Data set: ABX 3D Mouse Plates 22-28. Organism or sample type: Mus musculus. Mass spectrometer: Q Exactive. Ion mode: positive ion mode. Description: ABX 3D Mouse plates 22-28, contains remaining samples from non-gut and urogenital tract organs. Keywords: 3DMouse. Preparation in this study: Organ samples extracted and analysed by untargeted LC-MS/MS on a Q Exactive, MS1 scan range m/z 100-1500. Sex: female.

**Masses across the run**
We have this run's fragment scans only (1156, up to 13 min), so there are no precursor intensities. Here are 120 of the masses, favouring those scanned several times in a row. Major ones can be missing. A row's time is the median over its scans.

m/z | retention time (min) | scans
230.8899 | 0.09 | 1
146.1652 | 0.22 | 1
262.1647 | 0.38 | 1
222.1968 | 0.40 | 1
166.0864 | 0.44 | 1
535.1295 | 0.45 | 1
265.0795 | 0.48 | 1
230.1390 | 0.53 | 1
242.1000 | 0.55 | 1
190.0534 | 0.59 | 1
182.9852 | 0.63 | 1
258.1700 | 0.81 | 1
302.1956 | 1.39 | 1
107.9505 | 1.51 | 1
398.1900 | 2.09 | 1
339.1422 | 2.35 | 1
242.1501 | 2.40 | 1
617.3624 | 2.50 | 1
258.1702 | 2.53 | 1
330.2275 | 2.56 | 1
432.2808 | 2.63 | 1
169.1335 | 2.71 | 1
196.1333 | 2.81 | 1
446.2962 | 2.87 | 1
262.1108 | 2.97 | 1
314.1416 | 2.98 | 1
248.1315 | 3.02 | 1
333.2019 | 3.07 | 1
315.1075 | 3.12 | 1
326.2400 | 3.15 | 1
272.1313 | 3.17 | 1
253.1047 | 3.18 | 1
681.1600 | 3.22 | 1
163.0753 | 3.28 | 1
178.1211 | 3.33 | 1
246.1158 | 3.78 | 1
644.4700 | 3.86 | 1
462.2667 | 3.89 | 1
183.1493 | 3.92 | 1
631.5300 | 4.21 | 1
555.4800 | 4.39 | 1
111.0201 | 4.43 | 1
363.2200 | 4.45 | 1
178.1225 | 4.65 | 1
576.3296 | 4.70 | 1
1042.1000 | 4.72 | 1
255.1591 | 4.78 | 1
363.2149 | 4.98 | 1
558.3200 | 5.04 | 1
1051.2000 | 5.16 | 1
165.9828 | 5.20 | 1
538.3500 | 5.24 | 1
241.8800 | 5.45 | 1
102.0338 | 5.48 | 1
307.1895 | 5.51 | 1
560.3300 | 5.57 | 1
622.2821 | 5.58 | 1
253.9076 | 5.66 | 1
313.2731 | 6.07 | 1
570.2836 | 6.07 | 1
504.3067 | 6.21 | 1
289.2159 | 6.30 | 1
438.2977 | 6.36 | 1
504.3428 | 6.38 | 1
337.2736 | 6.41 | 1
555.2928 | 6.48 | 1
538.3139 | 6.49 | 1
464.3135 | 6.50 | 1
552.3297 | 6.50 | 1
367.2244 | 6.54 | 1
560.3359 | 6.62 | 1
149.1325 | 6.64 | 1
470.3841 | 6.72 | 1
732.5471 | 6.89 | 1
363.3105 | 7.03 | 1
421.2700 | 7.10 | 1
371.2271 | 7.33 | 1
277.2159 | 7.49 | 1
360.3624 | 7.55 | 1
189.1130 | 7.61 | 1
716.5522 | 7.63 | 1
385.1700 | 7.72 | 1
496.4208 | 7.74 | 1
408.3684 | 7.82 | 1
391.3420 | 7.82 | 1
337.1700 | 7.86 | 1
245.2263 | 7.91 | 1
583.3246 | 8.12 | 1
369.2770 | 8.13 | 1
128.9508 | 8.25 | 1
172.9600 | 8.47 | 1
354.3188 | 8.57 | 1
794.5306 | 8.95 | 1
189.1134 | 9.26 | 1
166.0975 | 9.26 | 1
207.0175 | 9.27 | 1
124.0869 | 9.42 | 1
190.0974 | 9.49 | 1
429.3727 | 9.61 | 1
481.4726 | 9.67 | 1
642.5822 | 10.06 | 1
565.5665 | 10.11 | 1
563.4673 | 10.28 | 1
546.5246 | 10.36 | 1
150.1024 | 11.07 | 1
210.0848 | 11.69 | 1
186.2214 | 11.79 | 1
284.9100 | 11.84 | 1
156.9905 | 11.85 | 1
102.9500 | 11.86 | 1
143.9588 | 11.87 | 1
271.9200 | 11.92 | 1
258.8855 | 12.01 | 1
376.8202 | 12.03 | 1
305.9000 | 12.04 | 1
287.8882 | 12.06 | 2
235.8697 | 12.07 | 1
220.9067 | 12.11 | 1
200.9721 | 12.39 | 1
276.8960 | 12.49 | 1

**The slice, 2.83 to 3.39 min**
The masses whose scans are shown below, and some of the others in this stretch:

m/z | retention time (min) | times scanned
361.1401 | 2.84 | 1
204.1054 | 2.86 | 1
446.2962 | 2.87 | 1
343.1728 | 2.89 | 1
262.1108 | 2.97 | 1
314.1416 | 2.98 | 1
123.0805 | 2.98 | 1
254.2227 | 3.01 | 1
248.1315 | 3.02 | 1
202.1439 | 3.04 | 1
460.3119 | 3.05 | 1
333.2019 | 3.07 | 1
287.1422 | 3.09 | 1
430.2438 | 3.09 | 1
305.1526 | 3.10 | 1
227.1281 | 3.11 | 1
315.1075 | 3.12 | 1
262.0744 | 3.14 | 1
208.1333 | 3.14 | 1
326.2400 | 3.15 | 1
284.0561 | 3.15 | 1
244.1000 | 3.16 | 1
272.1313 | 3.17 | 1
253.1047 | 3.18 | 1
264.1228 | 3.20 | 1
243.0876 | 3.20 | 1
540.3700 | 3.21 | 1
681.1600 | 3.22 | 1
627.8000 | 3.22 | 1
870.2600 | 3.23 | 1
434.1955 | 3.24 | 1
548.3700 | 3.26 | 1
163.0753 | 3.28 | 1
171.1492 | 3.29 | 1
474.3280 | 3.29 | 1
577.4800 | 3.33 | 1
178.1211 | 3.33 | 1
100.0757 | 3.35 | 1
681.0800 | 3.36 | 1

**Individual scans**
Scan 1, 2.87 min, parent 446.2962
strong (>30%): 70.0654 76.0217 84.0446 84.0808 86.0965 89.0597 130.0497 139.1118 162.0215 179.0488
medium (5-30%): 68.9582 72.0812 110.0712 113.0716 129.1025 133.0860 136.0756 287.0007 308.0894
Ion formula C19H44NO10+; adduct and structure open. A better scan would help confirm this. Estimated probability 0.97.
Peak assignments: 89.0597 C4H9O2+; 133.0860 C6H13O3+; 139.1118 C9H15O+

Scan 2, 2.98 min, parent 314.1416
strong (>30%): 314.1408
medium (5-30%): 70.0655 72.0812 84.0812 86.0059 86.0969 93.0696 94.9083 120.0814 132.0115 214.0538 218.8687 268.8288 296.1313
Losses from the precursor: H2O to 296.1313. Formula candidates: C15H24NO4S+ 0.88. Top candidate: [M+H]+ of C15H23NO4S. Under C15H24NO4S+: fragments: 296.1313 C15H22NO3S+, 214.0538 C9H12NO3S+, 132.0115 C4H6NO2S+, 120.0814 C8H10N+, 93.0696 C7H9+, 86.0969 C5H12N+, 86.0059 C3H4NS+, 84.0812 C5H10N+, 72.0812 C4H10N+, 70.0655 C4H8N+.

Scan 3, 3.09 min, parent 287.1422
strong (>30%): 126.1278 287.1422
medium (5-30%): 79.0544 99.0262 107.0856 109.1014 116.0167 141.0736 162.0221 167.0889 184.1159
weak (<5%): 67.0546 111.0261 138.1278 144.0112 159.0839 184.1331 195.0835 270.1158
Tentative composition C13H23N2O3S+. Estimated probability 0.87.
Peak assignments: 67.0546 C5H7+; 79.0544 C6H7+; 99.0262 C5H7S+ (loss of C8H16N2O3); 107.0856 C8H11+ (loss of C5H12N2O3S); 109.1014 C8H13+ (loss of C5H10N2O3S); 111.0261 C6H7S+ (loss of C7H16N2O3); 116.0167 C4H6NOS+ (loss of C9H17NO2); 126.1278 C8H16N+ (loss of C5H7NO3S); 138.1278 C9H16N+ (loss of C4H7NO3S); 141.0736 C8H13S+ (loss of C5H10N2O3); 144.0112 C5H6NO2S+ (loss of C8H17NO); 159.0839 C8H15OS+ (loss of C5H8N2O2); 162.0221 C5H8NO3S+ (loss of C8H15N); 167.0889 C10H15S+ (loss of C3H8N2O3); 184.1159 C10H18NS+ (loss of C3H5NO3); 184.1331 C10H18NO2+ (loss of C3H5NOS); 195.0835 C11H15OS+ (loss of C2H8N2O2); 270.1158 C13H20NO3S+ (loss of NH3); 287.1422 C13H23N2O3S+ precursor

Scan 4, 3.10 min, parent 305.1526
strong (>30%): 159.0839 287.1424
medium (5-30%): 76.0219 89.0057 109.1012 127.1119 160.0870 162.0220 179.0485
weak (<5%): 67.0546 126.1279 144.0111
Ion C13H25N2O4S+, likely [M+H]+ of C13H24N2O4S; structure open. Estimated probability 0.91.
Ranked candidates for C13H24N2O4S [M+H]+: CCCCCC(=O)CCSCC(N)C(=O)NCC(=O)O (in silico): 0.22; none of these: 0.78
Peak assignments: 67.0546 C5H7+; 76.0219 C2H6NS+; 89.0057 C3H5OS+; 109.1012 C8H13+ (loss of C5H12N2O4S); 126.1279 C8H16N+ (loss of C5H9NO4S); 127.1119 C8H15O+ (loss of C5H10N2O3S); 144.0111 C5H6NO2S+ (loss of C8H19NO2); 159.0839 C8H15OS+ (loss of C5H10N2O3); 162.0220 C5H8NO3S+ (loss of C8H17NO); 179.0485 C5H11N2O3S+ (loss of C8H14O); 287.1424 C13H23N2O3S+ (loss of H2O)

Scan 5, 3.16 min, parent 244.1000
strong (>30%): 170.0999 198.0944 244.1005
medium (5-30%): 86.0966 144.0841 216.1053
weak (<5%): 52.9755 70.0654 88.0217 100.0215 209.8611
Ion C11H18NO3S+, likely [M+H]+ of C11H17NO3S; structure open. Estimated probability 0.75.
Peak assignments: 70.0654 C4H8N+ (loss of C7H10O3S); 86.0966 C5H12N+ (loss of C6H6O3S); 88.0217 C3H6NS+ (loss of C8H12O3); 100.0215 C4H6NS+ (loss of C7H12O3); 144.0841 C7H14NS+ (loss of C4H4O3); 170.0999 C9H16NS+ (loss of C2H2O3); 198.0944 C10H16NOS+ (loss of CH2O2); 216.1053 C10H18NO2S+ (loss of CO); 244.1005 C11H18NO3S+ precursor

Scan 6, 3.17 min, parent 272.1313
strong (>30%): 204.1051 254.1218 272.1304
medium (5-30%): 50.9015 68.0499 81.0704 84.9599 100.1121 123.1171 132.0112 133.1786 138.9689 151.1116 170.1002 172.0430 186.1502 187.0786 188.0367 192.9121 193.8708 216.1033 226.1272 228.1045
Ion formula C13H22NO3S+; adduct and structure open. Estimated probability 0.91.
Peak assignments: 68.0499 C4H6N+; 81.0704 C6H9+ (loss of C7H13NO3S); 100.1121 C6H14N+ (loss of C7H8O3S); 123.1171 C9H15+ (loss of C4H7NO3S); 132.0112 C4H6NO2S+ (loss of C9H16O); 151.1116 C10H15O+ (loss of C3H7NO2S); 170.1002 C9H16NS+ (loss of C4H6O3); 172.0430 C7H10NO2S+ (loss of C6H12O); 187.0786 C9H15O2S+ (loss of C4H7NO); 204.1051 C9H18NO2S+ (loss of C4H4O); 228.1045 C11H18NO2S+ (loss of C2H4O); 254.1218 C13H20NO2S+ (loss of H2O); 272.1304 C13H22NO3S+ precursor

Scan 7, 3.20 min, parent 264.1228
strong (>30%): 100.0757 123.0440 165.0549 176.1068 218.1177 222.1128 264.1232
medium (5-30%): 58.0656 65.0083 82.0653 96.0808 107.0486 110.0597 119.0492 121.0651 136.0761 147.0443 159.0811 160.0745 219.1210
Ion C14H18NO4+, likely [M+H]+ of C14H17NO4; structure open. Estimated probability 0.99.
Ranked candidates for C14H17NO4 [M+H]+: CC(=O)C=C(C)NC(Cc1ccc(O)cc1)C(=O)O (in silico): 0.11; none of these: 0.89
Peak assignments: 58.0656 C3H8N+; 82.0653 C5H8N+ (loss of C9H10O4); 96.0808 C6H10N+ (loss of C8H8O4); 100.0757 C5H10NO+ (loss of C9H8O3); 107.0486 C7H7O+ (loss of C7H11NO3); 110.0597 C6H8NO+ (loss of C8H10O3); 119.0492 C8H7O+ (loss of C6H11NO3); 121.0651 C8H9O+ (loss of C6H9NO3); 123.0440 C7H7O2+ (loss of C7H11NO2); 136.0761 C8H10NO+ (loss of C6H8O3); 147.0443 C9H7O2+ (loss of C5H11NO2); 159.0811 C11H11O+ (loss of C3H7NO3); 165.0549 C9H9O3+ (loss of C5H9NO); 176.1068 C11H14NO+ (loss of C3H4O3); 218.1177 C13H16NO2+ (loss of CH2O2); 222.1128 C12H16NO3+ (loss of C2H2O); 264.1232 C14H18NO4+ precursor

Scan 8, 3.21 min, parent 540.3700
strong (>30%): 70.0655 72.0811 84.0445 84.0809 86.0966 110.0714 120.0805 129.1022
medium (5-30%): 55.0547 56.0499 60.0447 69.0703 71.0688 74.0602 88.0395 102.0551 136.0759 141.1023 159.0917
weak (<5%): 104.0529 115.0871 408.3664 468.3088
Small ions: 159.0917 C10H11N2+, 141.1023 C7H13N2O+, 136.0759 C8H10NO+, 129.1022 C6H13N2O+, 120.0805 C8H10N+, 110.0714 C5H8N3+, 102.0551 C4H8NO2+, 88.0395 C3H6NO2+, 86.0966 C5H12N+, 84.0809 C5H10N+, 84.0445 C4H6NO+, 74.0602 C3H8NO+, 72.0811 C4H10N+, 70.0655 C4H8N+, 69.0703 C5H9+, 60.0447 C2H6NO+, 56.0499 C3H6N+, 55.0547 C4H7+. Commonly read as 120.0805 (phenylalanine immonium), 110.0714 (histidine immonium), 86.0966 (leucine or isoleucine immonium), though other structures fit.

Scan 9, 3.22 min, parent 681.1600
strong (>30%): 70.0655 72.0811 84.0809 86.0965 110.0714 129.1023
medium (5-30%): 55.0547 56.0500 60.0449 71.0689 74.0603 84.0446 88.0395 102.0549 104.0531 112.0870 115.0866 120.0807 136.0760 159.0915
Small ions: 159.0915 C10H11N2+, 136.0760 C8H10NO+, 129.1023 C6H13N2O+, 120.0807 C8H10N+, 115.0866 C5H11N2O+, 112.0870 C5H10N3+, 110.0714 C5H8N3+, 102.0549 C4H8NO2+, 88.0395 C3H6NO2+, 86.0965 C5H12N+, 84.0809 C5H10N+, 84.0446 C4H6NO+, 74.0603 C3H8NO+, 72.0811 C4H10N+, 70.0655 C4H8N+, 60.0449 C2H6NO+, 56.0500 C3H6N+, 55.0547 C4H7+. Commonly read as 136.0760 (tyrosine immonium), 120.0807 (phenylalanine immonium), 110.0714 (histidine immonium), though other structures fit.

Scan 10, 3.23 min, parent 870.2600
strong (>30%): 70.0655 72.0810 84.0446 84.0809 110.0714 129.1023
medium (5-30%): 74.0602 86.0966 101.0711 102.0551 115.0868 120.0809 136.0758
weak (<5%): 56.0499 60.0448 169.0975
Small ions: 136.0758 C8H10NO+, 129.1023 C6H13N2O+, 120.0809 C8H10N+, 115.0868 C5H11N2O+, 110.0714 C5H8N3+, 102.0551 C4H8NO2+, 101.0711 C4H9N2O+, 86.0966 C5H12N+, 84.0809 C5H10N+, 84.0446 C4H6NO+, 74.0602 C3H8NO+, 72.0810 C4H10N+, 70.0655 C4H8N+. Commonly read as 120.0809 (phenylalanine immonium), 110.0714 (histidine immonium), 86.0966 (leucine or isoleucine immonium), though other structures fit.

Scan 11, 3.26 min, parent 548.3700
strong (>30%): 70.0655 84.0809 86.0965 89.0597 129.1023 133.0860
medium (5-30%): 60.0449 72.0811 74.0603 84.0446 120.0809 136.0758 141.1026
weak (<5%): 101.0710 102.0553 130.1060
Small ions: 141.1026 C7H13N2O+, 136.0758 C8H10NO+, 133.0860 C6H13O3+, 129.1023 C6H13N2O+, 120.0809 C8H10N+, 89.0597 C4H9O2+, 86.0965 C5H12N+, 84.0809 C5H10N+, 84.0446 C4H6NO+, 74.0603 C3H8NO+, 72.0811 C4H10N+, 70.0655 C4H8N+, 60.0449 C2H6NO+. Commonly read as 133.0860 (polyethylene glycol unit), 89.0597 (polyethylene glycol unit), 86.0965 (leucine or isoleucine immonium), though other structures fit. Formula candidates: C30H50N3O6+ 0.15.

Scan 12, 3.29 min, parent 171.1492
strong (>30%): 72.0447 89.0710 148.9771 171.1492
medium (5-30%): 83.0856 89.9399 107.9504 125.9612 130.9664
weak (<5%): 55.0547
[M+H]+ of C9H18N2O; best candidate, uncertain: 3-Cyclohexyl-1,1-dimethylurea, CN(C)C(=O)NC1CCCCC1. Estimated probability 0.60.
Ranked candidates for C9H18N2O [M+H]+: 3-Cyclohexyl-1,1-dimethylurea, CN(C)C(=O)NC1CCCCC1: 0.60; none of these: 0.40
Peak assignments: 55.0547 C4H7+ (loss of C5H12N2O); 72.0447 C3H6NO+ (loss of C6H13N); 83.0856 C6H11+ (loss of C3H8N2O); 89.0710 C3H9N2O+ (loss of C6H10); 171.1492 C9H19N2O+ precursor

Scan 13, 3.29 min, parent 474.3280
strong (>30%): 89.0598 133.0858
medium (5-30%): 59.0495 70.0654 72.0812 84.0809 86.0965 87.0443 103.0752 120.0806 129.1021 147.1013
Ion formula C21H48NO10+; adduct and structure open. Estimated probability 0.93. Class: Organooxygen compounds. A better scan would help confirm this.
Peak assignments: 59.0495 C3H7O+; 87.0443 C4H7O2+; 89.0598 C4H9O2+; 103.0752 C5H11O2+; 133.0858 C6H13O3+; 147.1013 C7H15O3+

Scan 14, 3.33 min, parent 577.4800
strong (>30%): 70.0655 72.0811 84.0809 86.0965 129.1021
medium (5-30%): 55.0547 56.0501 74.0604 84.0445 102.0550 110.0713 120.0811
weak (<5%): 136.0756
Small ions: 129.1021 C6H13N2O+, 120.0811 C8H10N+, 110.0713 C5H8N3+, 102.0550 C4H8NO2+, 86.0965 C5H12N+, 84.0809 C5H10N+, 84.0445 C4H6NO+, 74.0604 C3H8NO+, 72.0811 C4H10N+, 70.0655 C4H8N+, 56.0501 C3H6N+, 55.0547 C4H7+. Commonly read as 86.0965 (leucine or isoleucine immonium), 84.0809 (lysine or pipecolate immonium), 84.0445 (glutamate or glutamine fragment), though other structures fit. Formula candidates: C31H65N2O7+ 0.28.

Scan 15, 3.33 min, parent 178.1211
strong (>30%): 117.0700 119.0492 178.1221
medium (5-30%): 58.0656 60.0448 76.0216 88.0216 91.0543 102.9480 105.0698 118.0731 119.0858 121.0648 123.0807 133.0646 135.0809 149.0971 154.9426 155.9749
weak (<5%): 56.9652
Small ions: 123.0807 C8H11O+, 121.0648 C8H9O+, 119.0858 C9H11+, 117.0700 C9H9+, 105.0698 C8H9+, 91.0543 C7H7+, 60.0448 C2H6NO+, 58.0656 C3H8N+. Commonly read as 91.0543 (benzyl or tropylium), though other structures fit.

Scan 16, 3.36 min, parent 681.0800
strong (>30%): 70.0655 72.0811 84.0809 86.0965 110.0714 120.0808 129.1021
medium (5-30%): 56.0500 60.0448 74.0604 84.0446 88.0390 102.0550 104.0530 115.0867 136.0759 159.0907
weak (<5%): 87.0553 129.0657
Small ions: 136.0759 C8H10NO+, 129.1021 C6H13N2O+, 120.0808 C8H10N+, 115.0867 C5H11N2O+, 110.0714 C5H8N3+, 102.0550 C4H8NO2+, 88.0390 C3H6NO2+, 86.0965 C5H12N+, 84.0809 C5H10N+, 84.0446 C4H6NO+, 74.0604 C3H8NO+, 72.0811 C4H10N+, 70.0655 C4H8N+, 60.0448 C2H6NO+, 56.0500 C3H6N+. Commonly read as 120.0808 (phenylalanine immonium), 110.0714 (histidine immonium), 84.0809 (lysine or pipecolate immonium), though other structures fit.

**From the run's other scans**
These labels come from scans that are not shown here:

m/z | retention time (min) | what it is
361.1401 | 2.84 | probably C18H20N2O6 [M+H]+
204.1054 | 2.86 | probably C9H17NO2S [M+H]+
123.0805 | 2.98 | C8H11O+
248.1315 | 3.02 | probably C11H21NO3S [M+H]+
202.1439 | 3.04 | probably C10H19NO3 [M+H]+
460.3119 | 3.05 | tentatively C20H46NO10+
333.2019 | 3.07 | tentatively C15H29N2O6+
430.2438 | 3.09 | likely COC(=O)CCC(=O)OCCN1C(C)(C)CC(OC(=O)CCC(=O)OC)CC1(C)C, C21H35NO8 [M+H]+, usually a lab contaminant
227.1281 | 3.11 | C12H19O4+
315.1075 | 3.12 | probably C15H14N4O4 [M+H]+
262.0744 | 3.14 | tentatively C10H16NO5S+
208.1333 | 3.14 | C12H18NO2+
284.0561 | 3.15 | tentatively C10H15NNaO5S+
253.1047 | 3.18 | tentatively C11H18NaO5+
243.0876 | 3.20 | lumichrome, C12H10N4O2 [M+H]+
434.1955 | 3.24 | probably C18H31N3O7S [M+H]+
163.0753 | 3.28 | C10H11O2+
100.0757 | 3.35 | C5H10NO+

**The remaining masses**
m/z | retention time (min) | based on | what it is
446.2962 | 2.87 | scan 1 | probably C19H44NO10+
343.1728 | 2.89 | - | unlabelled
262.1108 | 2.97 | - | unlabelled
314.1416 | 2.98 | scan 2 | unlabelled
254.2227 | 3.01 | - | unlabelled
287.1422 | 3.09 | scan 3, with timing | probably [M+H-H2O]+ of the molecule that gives 305.1526 (C13H24N2O4S)
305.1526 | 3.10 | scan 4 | probably C13H24N2O4S [M+H]+
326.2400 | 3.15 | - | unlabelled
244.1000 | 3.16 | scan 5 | probably C11H17NO3S [M+H]+
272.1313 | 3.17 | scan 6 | C13H22NO3S+
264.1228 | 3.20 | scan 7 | probably C14H17NO4 [M+H]+
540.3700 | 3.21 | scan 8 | unlabelled
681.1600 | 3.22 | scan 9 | unlabelled
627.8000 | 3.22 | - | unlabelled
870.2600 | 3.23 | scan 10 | unlabelled
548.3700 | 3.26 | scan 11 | unlabelled
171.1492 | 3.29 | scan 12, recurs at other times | tentatively 3-Cyclohexyl-1,1-dimethylurea, C9H18N2O [M+H]+ (perhaps background, or a peak's tail)
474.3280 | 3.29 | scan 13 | probably C21H48NO10+
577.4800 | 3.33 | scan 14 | unlabelled
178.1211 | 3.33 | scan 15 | unlabelled
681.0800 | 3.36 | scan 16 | unlabelled

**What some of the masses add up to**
- At 3.10 min, 2 masses probably come from one molecule, C13H24N2O4S: 305.1526 [M+H]+ and 287.1422 [M+H-H2O]+.